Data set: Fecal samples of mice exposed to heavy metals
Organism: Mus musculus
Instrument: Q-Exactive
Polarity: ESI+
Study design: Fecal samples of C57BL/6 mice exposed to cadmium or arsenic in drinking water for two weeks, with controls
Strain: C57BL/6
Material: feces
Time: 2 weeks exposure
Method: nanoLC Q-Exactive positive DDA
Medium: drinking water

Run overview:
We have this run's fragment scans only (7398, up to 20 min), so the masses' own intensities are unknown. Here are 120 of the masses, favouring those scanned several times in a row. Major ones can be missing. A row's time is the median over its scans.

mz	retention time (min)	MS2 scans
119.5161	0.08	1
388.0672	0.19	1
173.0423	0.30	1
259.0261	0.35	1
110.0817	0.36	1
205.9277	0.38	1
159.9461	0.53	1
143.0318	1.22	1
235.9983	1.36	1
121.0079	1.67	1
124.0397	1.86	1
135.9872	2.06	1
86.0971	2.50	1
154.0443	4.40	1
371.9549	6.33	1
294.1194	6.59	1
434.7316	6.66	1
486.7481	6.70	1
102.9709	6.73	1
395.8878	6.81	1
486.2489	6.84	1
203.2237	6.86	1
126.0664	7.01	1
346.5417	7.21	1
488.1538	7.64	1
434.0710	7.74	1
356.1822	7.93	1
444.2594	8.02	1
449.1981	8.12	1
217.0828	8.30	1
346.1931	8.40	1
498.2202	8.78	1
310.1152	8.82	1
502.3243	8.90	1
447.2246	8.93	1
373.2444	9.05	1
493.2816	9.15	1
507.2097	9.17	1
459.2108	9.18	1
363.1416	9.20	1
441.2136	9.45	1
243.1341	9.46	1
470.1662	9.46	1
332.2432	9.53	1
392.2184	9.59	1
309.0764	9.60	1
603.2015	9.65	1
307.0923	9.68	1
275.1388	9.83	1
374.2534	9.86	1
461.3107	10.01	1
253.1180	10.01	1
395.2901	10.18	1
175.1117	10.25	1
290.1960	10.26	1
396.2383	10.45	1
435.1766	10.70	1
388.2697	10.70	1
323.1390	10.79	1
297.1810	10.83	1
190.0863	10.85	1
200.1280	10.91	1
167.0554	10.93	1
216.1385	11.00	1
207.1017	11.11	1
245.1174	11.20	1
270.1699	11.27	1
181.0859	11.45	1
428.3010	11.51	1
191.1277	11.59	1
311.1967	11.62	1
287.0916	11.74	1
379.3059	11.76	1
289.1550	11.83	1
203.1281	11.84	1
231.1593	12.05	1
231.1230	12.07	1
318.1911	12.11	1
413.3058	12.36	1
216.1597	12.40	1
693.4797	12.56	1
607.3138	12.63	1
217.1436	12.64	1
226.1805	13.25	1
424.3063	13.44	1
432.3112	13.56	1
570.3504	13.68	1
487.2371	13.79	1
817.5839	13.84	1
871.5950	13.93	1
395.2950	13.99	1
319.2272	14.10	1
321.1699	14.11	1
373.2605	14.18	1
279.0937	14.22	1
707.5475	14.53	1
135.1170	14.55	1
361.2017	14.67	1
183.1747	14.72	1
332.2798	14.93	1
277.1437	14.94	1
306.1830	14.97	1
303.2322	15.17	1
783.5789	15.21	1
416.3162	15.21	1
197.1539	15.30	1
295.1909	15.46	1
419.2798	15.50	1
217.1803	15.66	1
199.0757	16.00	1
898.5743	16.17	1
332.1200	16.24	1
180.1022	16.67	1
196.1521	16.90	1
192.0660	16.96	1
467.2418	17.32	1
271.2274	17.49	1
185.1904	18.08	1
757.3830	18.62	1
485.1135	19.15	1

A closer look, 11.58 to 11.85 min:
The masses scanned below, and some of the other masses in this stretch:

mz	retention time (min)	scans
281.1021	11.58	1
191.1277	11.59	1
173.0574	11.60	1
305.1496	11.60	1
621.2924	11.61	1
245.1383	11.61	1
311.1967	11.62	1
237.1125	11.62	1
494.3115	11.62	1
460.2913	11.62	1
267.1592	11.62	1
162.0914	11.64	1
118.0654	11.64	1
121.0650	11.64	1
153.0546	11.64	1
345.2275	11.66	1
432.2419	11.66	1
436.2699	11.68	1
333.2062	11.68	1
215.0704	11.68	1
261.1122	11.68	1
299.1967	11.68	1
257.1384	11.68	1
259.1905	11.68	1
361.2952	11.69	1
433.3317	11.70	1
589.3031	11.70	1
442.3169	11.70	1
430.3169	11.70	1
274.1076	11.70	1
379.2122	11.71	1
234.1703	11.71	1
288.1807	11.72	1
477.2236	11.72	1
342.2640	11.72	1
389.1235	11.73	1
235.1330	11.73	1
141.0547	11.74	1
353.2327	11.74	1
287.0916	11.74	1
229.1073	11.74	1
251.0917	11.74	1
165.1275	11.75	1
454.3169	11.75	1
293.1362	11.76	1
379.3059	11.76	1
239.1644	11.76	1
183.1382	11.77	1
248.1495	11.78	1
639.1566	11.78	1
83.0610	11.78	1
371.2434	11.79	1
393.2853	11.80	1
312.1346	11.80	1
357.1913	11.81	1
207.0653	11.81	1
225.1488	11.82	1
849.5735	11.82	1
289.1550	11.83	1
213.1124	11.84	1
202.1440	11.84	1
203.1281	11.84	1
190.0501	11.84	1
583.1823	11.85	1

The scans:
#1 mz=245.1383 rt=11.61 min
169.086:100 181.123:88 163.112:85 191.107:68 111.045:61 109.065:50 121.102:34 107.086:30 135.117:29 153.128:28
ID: Ion C12H21O5+, likely [M+H]+ of C12H20O5; structure open.
Fragment ions:
191.107 C12H15O2+ (3 H2O lost)
181.123 C11H17O2+ (CH2O2 + H2O lost)
169.086 C9H13O3+ (C3H8O2 lost)
163.112 C11H15O+
153.128 C10H17O+ (C2H4O4 lost)
135.117 C10H15+ (C2H6O5 lost)
121.102 C9H13+ (C3H8O5 lost)
111.045 C6H7O2+ (C6H14O3 lost)
109.065 C7H9O+ (C5H12O4 lost)
107.086 C8H11+ (C4H10O5 lost)

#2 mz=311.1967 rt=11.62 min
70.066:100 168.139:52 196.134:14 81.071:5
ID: Ion C16H27N2O4+, likely [M+H]+ of C16H26N2O4; structure open. Likely class: Carboxylic acids and derivatives.
Candidates for C16H26N2O4 [M+H]+, with the chance of each:
16% CCCCCC(=O)N1CCCC1C(=O)N1CCCC1C(=O)O (in silico)
84% other
Fragment ions:
196.134 C11H18NO2+ (C5H9NO2 lost)
168.139 C10H18NO+ (C6H9NO3 lost)
81.071 C6H9+
70.066 C4H8N+

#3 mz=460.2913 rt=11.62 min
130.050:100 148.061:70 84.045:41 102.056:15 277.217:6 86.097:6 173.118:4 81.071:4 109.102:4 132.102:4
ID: Ion C23H42NO8+, likely [M+H]+ of C23H41NO8; structure open. Likely class: Carboxylic acids and derivatives.
Fragment ions:
277.217 C18H29O2+ (C5H13NO6 lost)
173.118 C9H17O3+
148.061 C5H10NO4+
132.102 C6H14NO2+
130.050 C5H8NO3+
109.102 C8H13+
102.056 C4H8NO2+
86.097 C5H12N+
84.045 C4H6NO+
81.071 C6H9+

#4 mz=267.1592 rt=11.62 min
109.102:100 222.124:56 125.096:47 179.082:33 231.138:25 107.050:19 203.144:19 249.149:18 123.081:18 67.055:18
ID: Composition C15H23O4+; not identified further.
Fragment ions:
249.149 C15H21O3+ (H2O lost)
231.138 C15H19O2+ (2 H2O lost)
203.144 C14H19O+ (CH2O2 + H2O lost)
125.096 C8H13O+ (C7H10O3 lost)
123.081 C8H11O+ (C7H12O3 lost)
109.102 C8H13+ (C7H10O4 lost)
107.050 C7H7O+ (C8H16O3 lost)
67.055 C5H7+

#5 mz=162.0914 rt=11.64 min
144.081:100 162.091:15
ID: Ion C10H12NO+, likely [M+H]+ of C10H11NO; structure open. Likely class: Indoles and derivatives.
Candidates for C10H11NO [M+H]+, with the chance of each:
32% Indole-3-ethanol, OCCc1c[nH]c2ccccc12
3% 2-(2H-isoindol-5-yl)ethanol, OCCc1ccc2c[nH]cc2c1
65% other
Fragment ions:
162.091 precursor
144.081 C10H10N+ (H2O lost)

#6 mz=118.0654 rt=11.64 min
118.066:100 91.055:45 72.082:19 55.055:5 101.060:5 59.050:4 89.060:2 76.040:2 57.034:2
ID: Composition C8H8N+; not identified further.
Fragment ions:
118.066 precursor
91.055 C7H7+ (HCN lost)

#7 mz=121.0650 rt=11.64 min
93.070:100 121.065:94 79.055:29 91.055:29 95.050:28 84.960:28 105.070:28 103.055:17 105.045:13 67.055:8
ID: Composition C8H9O+; not identified further.
Fragment ions:
121.065 precursor
103.055 C8H7+ (H2O lost)
95.050 C6H7O+ (C2H2 lost)
93.070 C7H9+ (CO lost)
91.055 C7H7+ (CH2O lost)
79.055 C6H7+ (C2H2O lost)
67.055 C5H7+ (C3H2O lost)

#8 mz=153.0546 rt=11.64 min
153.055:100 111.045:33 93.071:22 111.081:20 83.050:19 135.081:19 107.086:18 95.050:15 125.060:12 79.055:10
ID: Composition C8H9O3+; not identified further.
Fragment ions:
153.055 precursor
125.060 C7H9O2+ (CO lost)
111.045 C6H7O2+ (C2H2O lost)
95.050 C6H7O+ (C2H2O2 lost)
83.050 C5H7O+ (C3H2O2 lost)
79.055 C6H7+ (C2H2O3 lost)

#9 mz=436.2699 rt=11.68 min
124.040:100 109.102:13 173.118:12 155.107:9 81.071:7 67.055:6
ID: Ion C24H38NO6+; neutral C24H37NO6, RDBE 7; structure open.
Fragment ions:
173.118 C9H17O3+
155.107 C9H15O2+
124.040 C6H6NO2+
109.102 C8H13+
81.071 C6H9+
67.055 C5H7+

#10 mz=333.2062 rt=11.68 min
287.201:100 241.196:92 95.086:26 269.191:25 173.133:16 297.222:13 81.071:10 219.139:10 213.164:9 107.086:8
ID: Ion C20H29O4+, likely [M+H]+ of C20H28O4; structure open. Likely class: Prenol lipids.
Candidates for C20H28O4 [M+H]+, with the chance of each:
12% Gibberellin A12, C=C1CC23CC1CCC2C1(C)CCCC(C)(C(=O)O)C1C3C(=O)O
88% other
Fragment ions:
287.201 C19H27O2+ (CH2O2 lost)
269.191 C19H25O+ (CH2O2 + H2O lost)
241.196 C18H25+ (C2H4O4 lost)
219.139 C14H19O2+ (C6H10O2 lost)
213.164 C16H21+ (C4H8O4 lost)
173.133 C13H17+ (C7H12O4 lost)
107.086 C8H11+
95.086 C7H11+
81.071 C6H9+

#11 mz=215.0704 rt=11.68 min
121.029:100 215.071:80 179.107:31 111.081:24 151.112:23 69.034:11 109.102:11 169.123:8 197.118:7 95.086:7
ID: Ion C13H11O3+, likely [M+H]+ of C13H10O3; structure open.
Candidates for C13H10O3 [M+H]+, with the chance of each:
28% 4,4'-Dihydroxybenzophenone, O=C(c1ccc(O)cc1)c1ccc(O)cc1
4% 2,4'-Dihydroxybenzophenone, O=C(c1ccc(O)cc1)c1ccccc1O
68% other
Fragment ions:
215.071 precursor
121.029 C7H5O2+ (C6H6O lost)
69.034 C4H5O+ (C9H6O2 lost)

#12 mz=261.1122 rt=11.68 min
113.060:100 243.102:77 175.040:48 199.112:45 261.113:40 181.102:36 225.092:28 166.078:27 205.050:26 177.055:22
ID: Composition C15H17O4+; not identified further.
Fragment ions:
261.113 precursor
243.102 C15H15O3+ (H2O lost)
225.092 C15H13O2+ (2 H2O lost)
205.050 C11H9O4+ (C4H8 lost)
199.112 C14H15O+ (CH2O3 lost)
181.102 C14H13+ (CH4O4 lost)
177.055 C10H9O3+ (C5H8O lost)
175.040 C10H7O3+ (C5H10O lost)
166.078 C13H10+•
113.060 C6H9O2+ (C9H8O2 lost)

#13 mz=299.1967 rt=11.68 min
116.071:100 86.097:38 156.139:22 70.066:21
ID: Ion C15H27N2O4+, likely [M+H]+ of C15H26N2O4; structure open. Likely class: Carboxylic acids and derivatives.
Fragment ions:
156.139 C9H18NO+ (C6H9NO3 lost)
116.071 C5H10NO2+ (C10H17NO2 lost)
86.097 C5H12N+
70.066 C4H8N+

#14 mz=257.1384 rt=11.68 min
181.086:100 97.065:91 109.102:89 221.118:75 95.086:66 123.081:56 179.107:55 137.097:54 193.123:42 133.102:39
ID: Ion C13H21O5+, likely [M+H]+ of C13H20O5; structure open.
Fragment ions:
221.118 C13H17O3+ (2 H2O lost)
193.123 C12H17O2+ (CH2O2 + H2O lost)
181.086 C10H13O3+ (C3H8O2 lost)
179.107 C11H15O2+ (C2H6O3 lost)
137.097 C9H13O+ (C4H8O4 lost)
133.102 C10H13+ (C3H8O5 lost)
123.081 C8H11O+ (C5H10O4 lost)
109.102 C8H13+ (C5H8O5 lost)
97.065 C6H9O+ (C7H12O4 lost)
95.086 C7H11+ (C6H10O5 lost)

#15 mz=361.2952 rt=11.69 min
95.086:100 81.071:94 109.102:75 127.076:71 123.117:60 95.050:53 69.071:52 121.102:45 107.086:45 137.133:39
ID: Fragments with one fitting formula: 137.133 C10H17+, 123.117 C9H15+, 121.102 C9H13+, 109.102 C8H13+, 107.086 C8H11+, 95.086 C7H11+, 95.050 C6H7O+, 81.071 C6H9+, 69.071 C5H9+. No formula scored well. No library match.

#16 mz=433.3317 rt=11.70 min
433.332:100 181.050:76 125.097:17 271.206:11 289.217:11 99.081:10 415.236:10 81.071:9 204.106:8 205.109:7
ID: Composition C27H45O4+; not identified further.
Candidates for C27H44O4 [M+H]+, with the chance of each:
25% Gitogenin, CC1CCC2(OC1)OC1CC3C4CCC5CC(O)C(O)CC5(C)C4CCC3(C)C1C2C
11% Calcitetrol, C=C1C(=CC=C2CCCC3(C)C2CCC3C(C)CCC(O)C(C)(C)O)CC(O)CC1O
11% CC1CCC2(OC1)OC1CC3C4CCC5C(O)C(O)CCC5(C)C4CCC3(C)C1C2C
4% Rockogenin, CC1CCC2(OC1)OC1CC3C4CCC5CC(O)CCC5(C)C4CC(O)C3(C)C1C2C
49% other
Fragment ions:
433.332 precursor
289.217 C19H29O2+ (C8H16O2 lost)
271.206 C19H27O+ (C8H18O3 lost)
181.050 C9H9O4+
125.097 C8H13O+
99.081 C6H11O+
81.071 C6H9+

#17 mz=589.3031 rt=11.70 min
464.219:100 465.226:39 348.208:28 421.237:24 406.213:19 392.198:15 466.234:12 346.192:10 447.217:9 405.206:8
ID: Ion C33H41N4O6+, likely [M+H]+ of C33H40N4O6; structure open. Likely class: Tetrapyrroles and derivatives.
Candidates for C33H40N4O6 [M+H]+, with the chance of each:
13% CC=C1C(=CC2=NC(=Cc3[nH]c(CC4NC(=O)C(CC)=C4C)c(C)c3CCC(=O)O)C(CCC(=O)O)=C2C)NC(=O)C1C (in silico)
87% other
Fragment ions:
466.234 C26H32N3O5+ (C7H9NO lost)
465.226 C26H31N3O5+•
464.219 C26H30N3O5+ (C7H11NO lost)
421.237 C22H33N2O6+ (C11H8N2 lost)
406.213 C24H28N3O3+ (C9H13NO3 lost)
405.206 C21H29N2O6+ (C12H12N2 lost)
392.198 C23H26N3O3+ (C10H15NO3 lost)
348.208 C22H26N3O+
346.192 C22H24N3O+

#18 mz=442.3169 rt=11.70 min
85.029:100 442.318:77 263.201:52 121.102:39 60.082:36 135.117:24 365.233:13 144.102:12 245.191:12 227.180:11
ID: Lipid: CAR 17:2;O2 (C24H43NO6, [M+H]+). The places of the oxygens and of any double bond are not determined.
Fragment ions:
442.318 precursor
365.233 C21H33O5+
263.201 C17H27O2+ (C7H17NO4 lost)
227.180 C17H23+
144.102 C7H14NO2+
135.117 C10H15+
121.102 C9H13+
85.029 C4H5O2+
60.082 C3H10N+

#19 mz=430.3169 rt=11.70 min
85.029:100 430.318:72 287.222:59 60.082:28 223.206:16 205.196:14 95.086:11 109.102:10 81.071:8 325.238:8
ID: Fragments are those of a acylcarnitine. Mass fits CAR 16:1;O2, C23H43NO6, as [M+H]+. The places of the oxygens and of any double bond are not determined.
Fragment ions:
430.318 precursor
325.238 C19H33O4+ (C4H11NO2 lost)
287.222 C16H31O4+ (C7H13NO2 lost)
223.206 C15H27O+
205.196 C15H25+
109.102 C8H13+
95.086 C7H11+
85.029 C4H5O2+
81.071 C6H9+
60.082 C3H10N+

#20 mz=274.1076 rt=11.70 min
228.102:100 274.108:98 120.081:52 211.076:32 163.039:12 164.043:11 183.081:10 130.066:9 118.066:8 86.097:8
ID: Ion C15H16NO4+, likely [M+H]+ of C15H15NO4; structure open. Likely class: Carboxylic acids and derivatives.
Fragment ions:
274.108 precursor
228.102 C14H14NO2+ (CH2O2 lost)
211.076 C14H11O2+ (CH5NO2 lost)
183.081 C13H11O+ (C2H5NO3 lost)
163.039 C9H7O3+ (C6H9NO lost)
130.066 C9H8N+ (C6H8O4 lost)
120.081 C8H10N+ (C7H6O4 lost)
118.066 C8H8N+ (C7H8O4 lost)

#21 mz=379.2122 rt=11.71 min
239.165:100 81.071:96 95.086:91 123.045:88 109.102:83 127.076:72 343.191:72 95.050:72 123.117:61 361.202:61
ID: Ion C21H31O6+, likely [M+H]+ of C21H30O6; structure open.
Fragment ions:
361.202 C21H29O5+ (H2O lost)
343.191 C21H27O4+ (2 H2O lost)
239.165 C14H23O3+ (C7H8O3 lost)
127.076 C7H11O2+
123.117 C9H15+
123.045 C7H7O2+
109.102 C8H13+
95.086 C7H11+
95.050 C6H7O+
81.071 C6H9+

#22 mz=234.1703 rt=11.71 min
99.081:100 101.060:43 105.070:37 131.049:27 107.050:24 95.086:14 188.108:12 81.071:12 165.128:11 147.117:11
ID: Ion C11H24NO4+, likely [M+NH4]+ of C11H20O4; structure open.
Fragment ions:
107.050 C7H7O+
105.070 C8H9+
101.060 C5H9O2+ (C6H15NO2 lost)
99.081 C6H11O+ (C5H13NO3 lost)
95.086 C7H11+
81.071 C6H9+

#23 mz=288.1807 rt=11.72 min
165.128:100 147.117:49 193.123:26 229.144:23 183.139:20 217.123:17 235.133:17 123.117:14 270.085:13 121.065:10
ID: Ion formula probably C14H26NO5+.
Fragment ions:
235.133 C14H19O3+ (2 H2O + NH3 lost)
229.144 C12H21O4+ (C2H5NO lost)
217.123 C14H17O2+
193.123 C12H17O2+
183.139 C11H19O2+ (C3H7NO3 lost)
165.128 C11H17O+ (C3H9NO4 lost)
147.117 C11H15+
123.117 C9H15+ (C5H11NO5 lost)
121.065 C8H9O+

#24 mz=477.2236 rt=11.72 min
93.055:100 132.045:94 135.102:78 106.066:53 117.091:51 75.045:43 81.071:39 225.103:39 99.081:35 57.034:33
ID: Ion C24H33N2O8+, likely [M+H]+ of C24H32N2O8; structure open. Likely class: Benzene and substituted derivatives.
Fragment ions:
225.103 C14H13N2O+
135.102 C6H15O3+
132.045 C8H6NO+
117.091 C6H13O2+
106.066 C7H8N+
99.081 C6H11O+
93.055 C3H9O3+
81.071 C6H9+
75.045 C3H7O2+
57.034 C3H5O+

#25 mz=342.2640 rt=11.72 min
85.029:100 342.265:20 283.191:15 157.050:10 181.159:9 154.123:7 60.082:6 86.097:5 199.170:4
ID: CAR 12:1, C19H35NO4, [M+H]+; acylcarnitine by its class-specific fragments.
Fragment ions:
342.265 precursor
283.191 C16H27O4+ (C3H9N lost)
199.170 C12H23O2+ (C7H13NO2 lost)
181.159 C12H21O+ (C7H15NO3 lost)
157.050 C7H9O4+ (C12H27N lost)
154.123 C9H16NO+ (C10H20O3 lost)
86.097 C5H12N+
85.029 C4H5O2+
60.082 C3H10N+

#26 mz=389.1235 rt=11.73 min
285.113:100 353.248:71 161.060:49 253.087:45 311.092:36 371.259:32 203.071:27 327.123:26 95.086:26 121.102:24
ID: Ion C20H21O8+, likely [M+H]+ of C20H20O8; structure open.
Candidates for C20H20O8 [M+H]+, with the chance of each:
11% COc1cc(C2OC(O)C3C(c4ccc(O)c(OC)c4)OC(=O)C23)ccc1O
89% other
Fragment ions:
327.123 C19H19O5+ (CH2O3 lost)
311.092 C18H15O5+ (C2H6O3 lost)
285.113 C17H17O4+ (C3H4O4 lost)
253.087 C16H13O3+ (C4H8O5 lost)
203.071 C12H11O3+ (C8H10O5 lost)
161.060 C10H9O2+
121.102 C9H13+
95.086 C7H11+

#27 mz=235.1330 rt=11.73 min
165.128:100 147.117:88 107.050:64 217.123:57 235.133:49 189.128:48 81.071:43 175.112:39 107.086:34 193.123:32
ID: Composition C14H19O3+; not identified further.
Fragment ions:
235.133 precursor
217.123 C14H17O2+ (H2O lost)
193.123 C12H17O2+ (C2H2O lost)
189.128 C13H17O+ (CH2O2 lost)
175.112 C12H15O+ (C2H4O2 lost)
165.128 C11H17O+ (C3H2O2 lost)
147.117 C11H15+ (C3H4O3 lost)
107.086 C8H11+ (C6H8O3 lost)
107.050 C7H7O+ (C7H12O2 lost)
81.071 C6H9+ (C8H10O3 lost)

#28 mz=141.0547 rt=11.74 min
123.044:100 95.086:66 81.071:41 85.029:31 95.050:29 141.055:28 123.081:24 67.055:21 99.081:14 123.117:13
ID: Composition C7H9O3+; not identified further.
Fragment ions:
141.055 precursor
123.044 C7H7O2+ (H2O lost)
95.050 C6H7O+ (CH2O2 lost)
85.029 C4H5O2+ (C3H4O lost)
67.055 C5H7+ (C2H2O3 lost)

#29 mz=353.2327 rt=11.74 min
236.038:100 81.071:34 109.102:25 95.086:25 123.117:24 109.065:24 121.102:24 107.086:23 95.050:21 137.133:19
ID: Ion C20H33O5+, likely [M+H]+ of C20H32O5; structure open.
Fragment ions:
137.133 C10H17+
123.117 C9H15+
121.102 C9H13+
109.102 C8H13+
109.065 C7H9O+
107.086 C8H11+
95.086 C7H11+
95.050 C6H7O+
81.071 C6H9+

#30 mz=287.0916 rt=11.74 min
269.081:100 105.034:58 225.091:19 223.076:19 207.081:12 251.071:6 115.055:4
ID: Ion C16H15O5+, likely [M+H]+ of C16H14O5; structure open.
Fragment ions:
269.081 C16H13O4+ (H2O lost)
251.071 C16H11O3+ (2 H2O lost)
225.091 C15H13O2+ (CH2O3 lost)
223.076 C15H11O2+ (CH2O2 + H2O lost)
207.081 C15H11O+ (CH4O4 lost)
115.055 C9H7+ (C7H8O5 lost)
105.034 C7H5O+ (C9H10O4 lost)

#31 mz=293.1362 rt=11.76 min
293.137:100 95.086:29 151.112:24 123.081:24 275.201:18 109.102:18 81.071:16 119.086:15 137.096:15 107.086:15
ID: Ion C14H22NaO5+, likely [M+Na]+ of C14H22O5; structure open.
Fragment ions:
293.137 precursor
151.112 C10H15O+ (C4H7NaO4 lost)
137.096 C9H13O+ (C5H9NaO4 lost)
123.081 C8H11O+ (C6H11NaO4 lost)
119.086 C9H11+ (C5H11NaO5 lost)
109.102 C8H13+ (C6H9NaO5 lost)
107.086 C8H11+ (C6H11NaO5 lost)
95.086 C7H11+ (C7H11NaO5 lost)
81.071 C6H9+

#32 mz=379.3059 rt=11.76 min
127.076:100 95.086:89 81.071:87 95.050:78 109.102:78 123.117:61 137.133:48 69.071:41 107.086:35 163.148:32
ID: Ion formula probably C20H43O6+. This ion alone may not settle the call.
Fragment ions:
163.148 C12H19+
137.133 C10H17+
127.076 C7H11O2+
123.117 C9H15+
109.102 C8H13+
107.086 C8H11+
95.086 C7H11+
95.050 C6H7O+
81.071 C6H9+
69.071 C5H9+

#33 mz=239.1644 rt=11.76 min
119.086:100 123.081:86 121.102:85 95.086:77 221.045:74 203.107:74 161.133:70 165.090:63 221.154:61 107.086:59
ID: Composition C14H23O3+; not identified further.
Fragment ions:
221.154 C14H21O2+ (H2O lost)
161.133 C12H17+ (C2H6O3 lost)
123.081 C8H11O+ (C6H12O2 lost)
121.102 C9H13+ (C5H10O3 lost)
119.086 C9H11+ (C5H12O3 lost)
107.086 C8H11+ (C6H12O3 lost)
95.086 C7H11+ (C7H12O3 lost)

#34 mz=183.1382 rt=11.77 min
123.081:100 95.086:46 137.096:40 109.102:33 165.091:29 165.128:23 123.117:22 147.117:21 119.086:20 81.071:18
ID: Composition C11H19O2+; not identified further.
Fragment ions:
165.128 C11H17O+ (H2O lost)
147.117 C11H15+ (2 H2O lost)
137.096 C9H13O+ (C2H6O lost)
123.117 C9H15+ (C2H4O2 lost)
123.081 C8H11O+ (C3H8O lost)
119.086 C9H11+
109.102 C8H13+ (C3H6O2 lost)
95.086 C7H11+ (C4H8O2 lost)
81.071 C6H9+ (C5H10O2 lost)

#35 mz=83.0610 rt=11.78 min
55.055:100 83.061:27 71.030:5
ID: Ion C4H7N2+, likely [M+H]+ of C4H6N2; structure open.

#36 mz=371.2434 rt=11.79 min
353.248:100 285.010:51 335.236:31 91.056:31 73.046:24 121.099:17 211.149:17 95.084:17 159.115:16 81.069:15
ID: Ion formula probably C20H35O6+. This ion alone may not settle the call. Some main peaks are unassigned, so the spectrum may be mixed.

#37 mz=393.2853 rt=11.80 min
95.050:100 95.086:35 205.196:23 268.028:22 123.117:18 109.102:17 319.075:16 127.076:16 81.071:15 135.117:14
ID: Fragments with one fitting formula: 135.117 C10H15+, 123.117 C9H15+, 109.102 C8H13+, 95.086 C7H11+, 95.050 C6H7O+, 81.071 C6H9+. No formula scored well. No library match.

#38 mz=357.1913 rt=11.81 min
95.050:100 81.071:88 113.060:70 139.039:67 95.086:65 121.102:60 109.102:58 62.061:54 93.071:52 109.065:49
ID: Ion formula probably C18H29O7+. The call may need more than this one scan.
Fragment ions:
139.039 C7H7O3+
121.102 C9H13+
113.060 C6H9O2+
109.102 C8H13+
109.065 C7H9O+
95.086 C7H11+
95.050 C6H7O+
93.071 C7H9+
81.071 C6H9+

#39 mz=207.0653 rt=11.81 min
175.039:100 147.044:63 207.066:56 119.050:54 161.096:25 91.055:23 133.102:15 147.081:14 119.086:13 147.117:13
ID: [M+H-H2O]+ of C11H12O5, probably Sinapic acid, COc1cc(C=CC(=O)O)cc(OC)c1O. Likely class: Cinnamic acids and derivatives.
Candidates for C11H12O5 [M+H-H2O]+, with the chance of each:
81% Sinapic acid, COc1cc(C=CC(=O)O)cc(OC)c1O
19% other
Fragment ions:
207.066 precursor
175.039 C10H7O3+ (CH4O lost)
147.044 C9H7O2+ coumaroyl acylium
119.086 C9H11+ (C2O4 lost)
119.050 C8H7O+ (C3H4O3 lost)
91.055 C7H7+ benzyl/tropylium

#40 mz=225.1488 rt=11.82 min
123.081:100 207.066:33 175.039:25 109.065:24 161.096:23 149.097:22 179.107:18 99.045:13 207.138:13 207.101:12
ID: Ion C13H21O3+, likely [M+H]+ of C13H20O3; structure open.
Fragment ions:
207.138 C13H19O2+ (H2O lost)
179.107 C11H15O2+ (C2H6O lost)
161.096 C11H13O+
149.097 C10H13O+ (C3H8O2 lost)
123.081 C8H11O+ (C5H10O2 lost)
109.065 C7H9O+ (C6H12O2 lost)
99.045 C5H7O2+ (C8H14O lost)

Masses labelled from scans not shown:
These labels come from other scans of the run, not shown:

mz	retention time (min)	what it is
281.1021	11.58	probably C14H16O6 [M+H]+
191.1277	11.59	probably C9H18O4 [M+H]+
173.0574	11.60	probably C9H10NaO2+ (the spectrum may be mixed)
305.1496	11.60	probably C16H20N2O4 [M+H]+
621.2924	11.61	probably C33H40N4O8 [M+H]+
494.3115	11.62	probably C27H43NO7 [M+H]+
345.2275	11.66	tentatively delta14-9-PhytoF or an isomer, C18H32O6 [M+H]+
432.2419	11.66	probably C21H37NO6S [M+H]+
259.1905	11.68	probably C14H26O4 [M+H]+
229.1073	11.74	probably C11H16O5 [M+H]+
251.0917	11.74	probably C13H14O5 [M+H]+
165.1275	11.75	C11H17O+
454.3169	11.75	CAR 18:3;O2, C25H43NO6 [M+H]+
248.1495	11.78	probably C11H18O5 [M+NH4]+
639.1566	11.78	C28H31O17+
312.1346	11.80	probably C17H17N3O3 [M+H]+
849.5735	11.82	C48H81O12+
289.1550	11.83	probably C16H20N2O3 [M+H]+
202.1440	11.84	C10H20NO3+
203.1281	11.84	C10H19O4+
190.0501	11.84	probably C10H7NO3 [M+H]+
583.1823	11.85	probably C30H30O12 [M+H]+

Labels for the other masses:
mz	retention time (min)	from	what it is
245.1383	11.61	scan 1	probably C12H20O5 [M+H]+
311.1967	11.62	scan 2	probably C16H26N2O4 [M+H]+
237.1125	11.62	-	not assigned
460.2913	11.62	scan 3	probably C23H41NO8 [M+H]+
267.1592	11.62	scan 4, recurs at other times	C15H23O4+ (perhaps background, or a peak's tail)
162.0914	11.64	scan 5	probably C10H11NO [M+H]+
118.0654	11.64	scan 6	C8H8N+
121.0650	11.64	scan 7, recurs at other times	C8H9O+ (perhaps background, or a peak's tail)
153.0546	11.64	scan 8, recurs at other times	C8H9O3+ (perhaps background, or a peak's tail)
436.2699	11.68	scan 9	C24H38NO6+
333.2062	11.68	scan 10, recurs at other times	probably C20H28O4 [M+H]+ (perhaps background, or a peak's tail)
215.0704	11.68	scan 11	probably C13H10O3 [M+H]+
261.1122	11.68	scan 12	C15H17O4+
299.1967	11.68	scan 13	probably C15H26N2O4 [M+H]+
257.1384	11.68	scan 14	probably C13H20O5 [M+H]+
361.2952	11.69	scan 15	not assigned
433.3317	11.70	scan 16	C27H45O4+
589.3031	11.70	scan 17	probably C33H40N4O6 [M+H]+
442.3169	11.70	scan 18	CAR 17:2;O2, C24H43NO6 [M+H]+
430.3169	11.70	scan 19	CAR 16:1;O2, C23H43NO6 [M+H]+
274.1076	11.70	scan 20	probably C15H15NO4 [M+H]+
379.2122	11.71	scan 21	probably C21H30O6 [M+H]+
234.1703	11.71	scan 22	probably C11H20O4 [M+NH4]+
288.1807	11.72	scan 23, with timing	probably [M+NH4]+ of the molecule that gives 293.1362 (C14H22O5)
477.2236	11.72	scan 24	probably C24H32N2O8 [M+H]+
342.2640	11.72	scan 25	CAR 12:1, C19H35NO4 [M+H]+
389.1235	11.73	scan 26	probably C20H20O8 [M+H]+
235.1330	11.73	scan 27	C14H19O3+
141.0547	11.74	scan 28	C7H9O3+
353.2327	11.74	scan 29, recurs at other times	probably C20H32O5 [M+H]+ (perhaps background, or a peak's tail)
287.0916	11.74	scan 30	probably C16H14O5 [M+H]+
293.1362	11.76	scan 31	probably C14H22O5 [M+Na]+
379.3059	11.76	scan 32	tentatively C20H43O6+
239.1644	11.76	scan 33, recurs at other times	C14H23O3+ (perhaps background, or a peak's tail)
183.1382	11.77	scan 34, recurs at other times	C11H19O2+ (perhaps background, or a peak's tail)
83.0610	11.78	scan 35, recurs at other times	probably C4H6N2 [M+H]+ (perhaps background, or a peak's tail)
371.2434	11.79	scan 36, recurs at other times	tentatively C20H35O6+ (the spectrum may be mixed) (perhaps background, or a peak's tail)
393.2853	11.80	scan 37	not assigned
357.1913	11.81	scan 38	tentatively C18H29O7+
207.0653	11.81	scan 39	likely Sinapic acid, C11H12O5 [M+H-H2O]+
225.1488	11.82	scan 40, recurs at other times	probably C13H20O3 [M+H]+ (perhaps background, or a peak's tail)
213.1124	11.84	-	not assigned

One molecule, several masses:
- At 11.76 min, 2 masses probably come from one molecule, C14H22O5: 293.1362 [M+Na]+ and 288.1807 [M+NH4]+.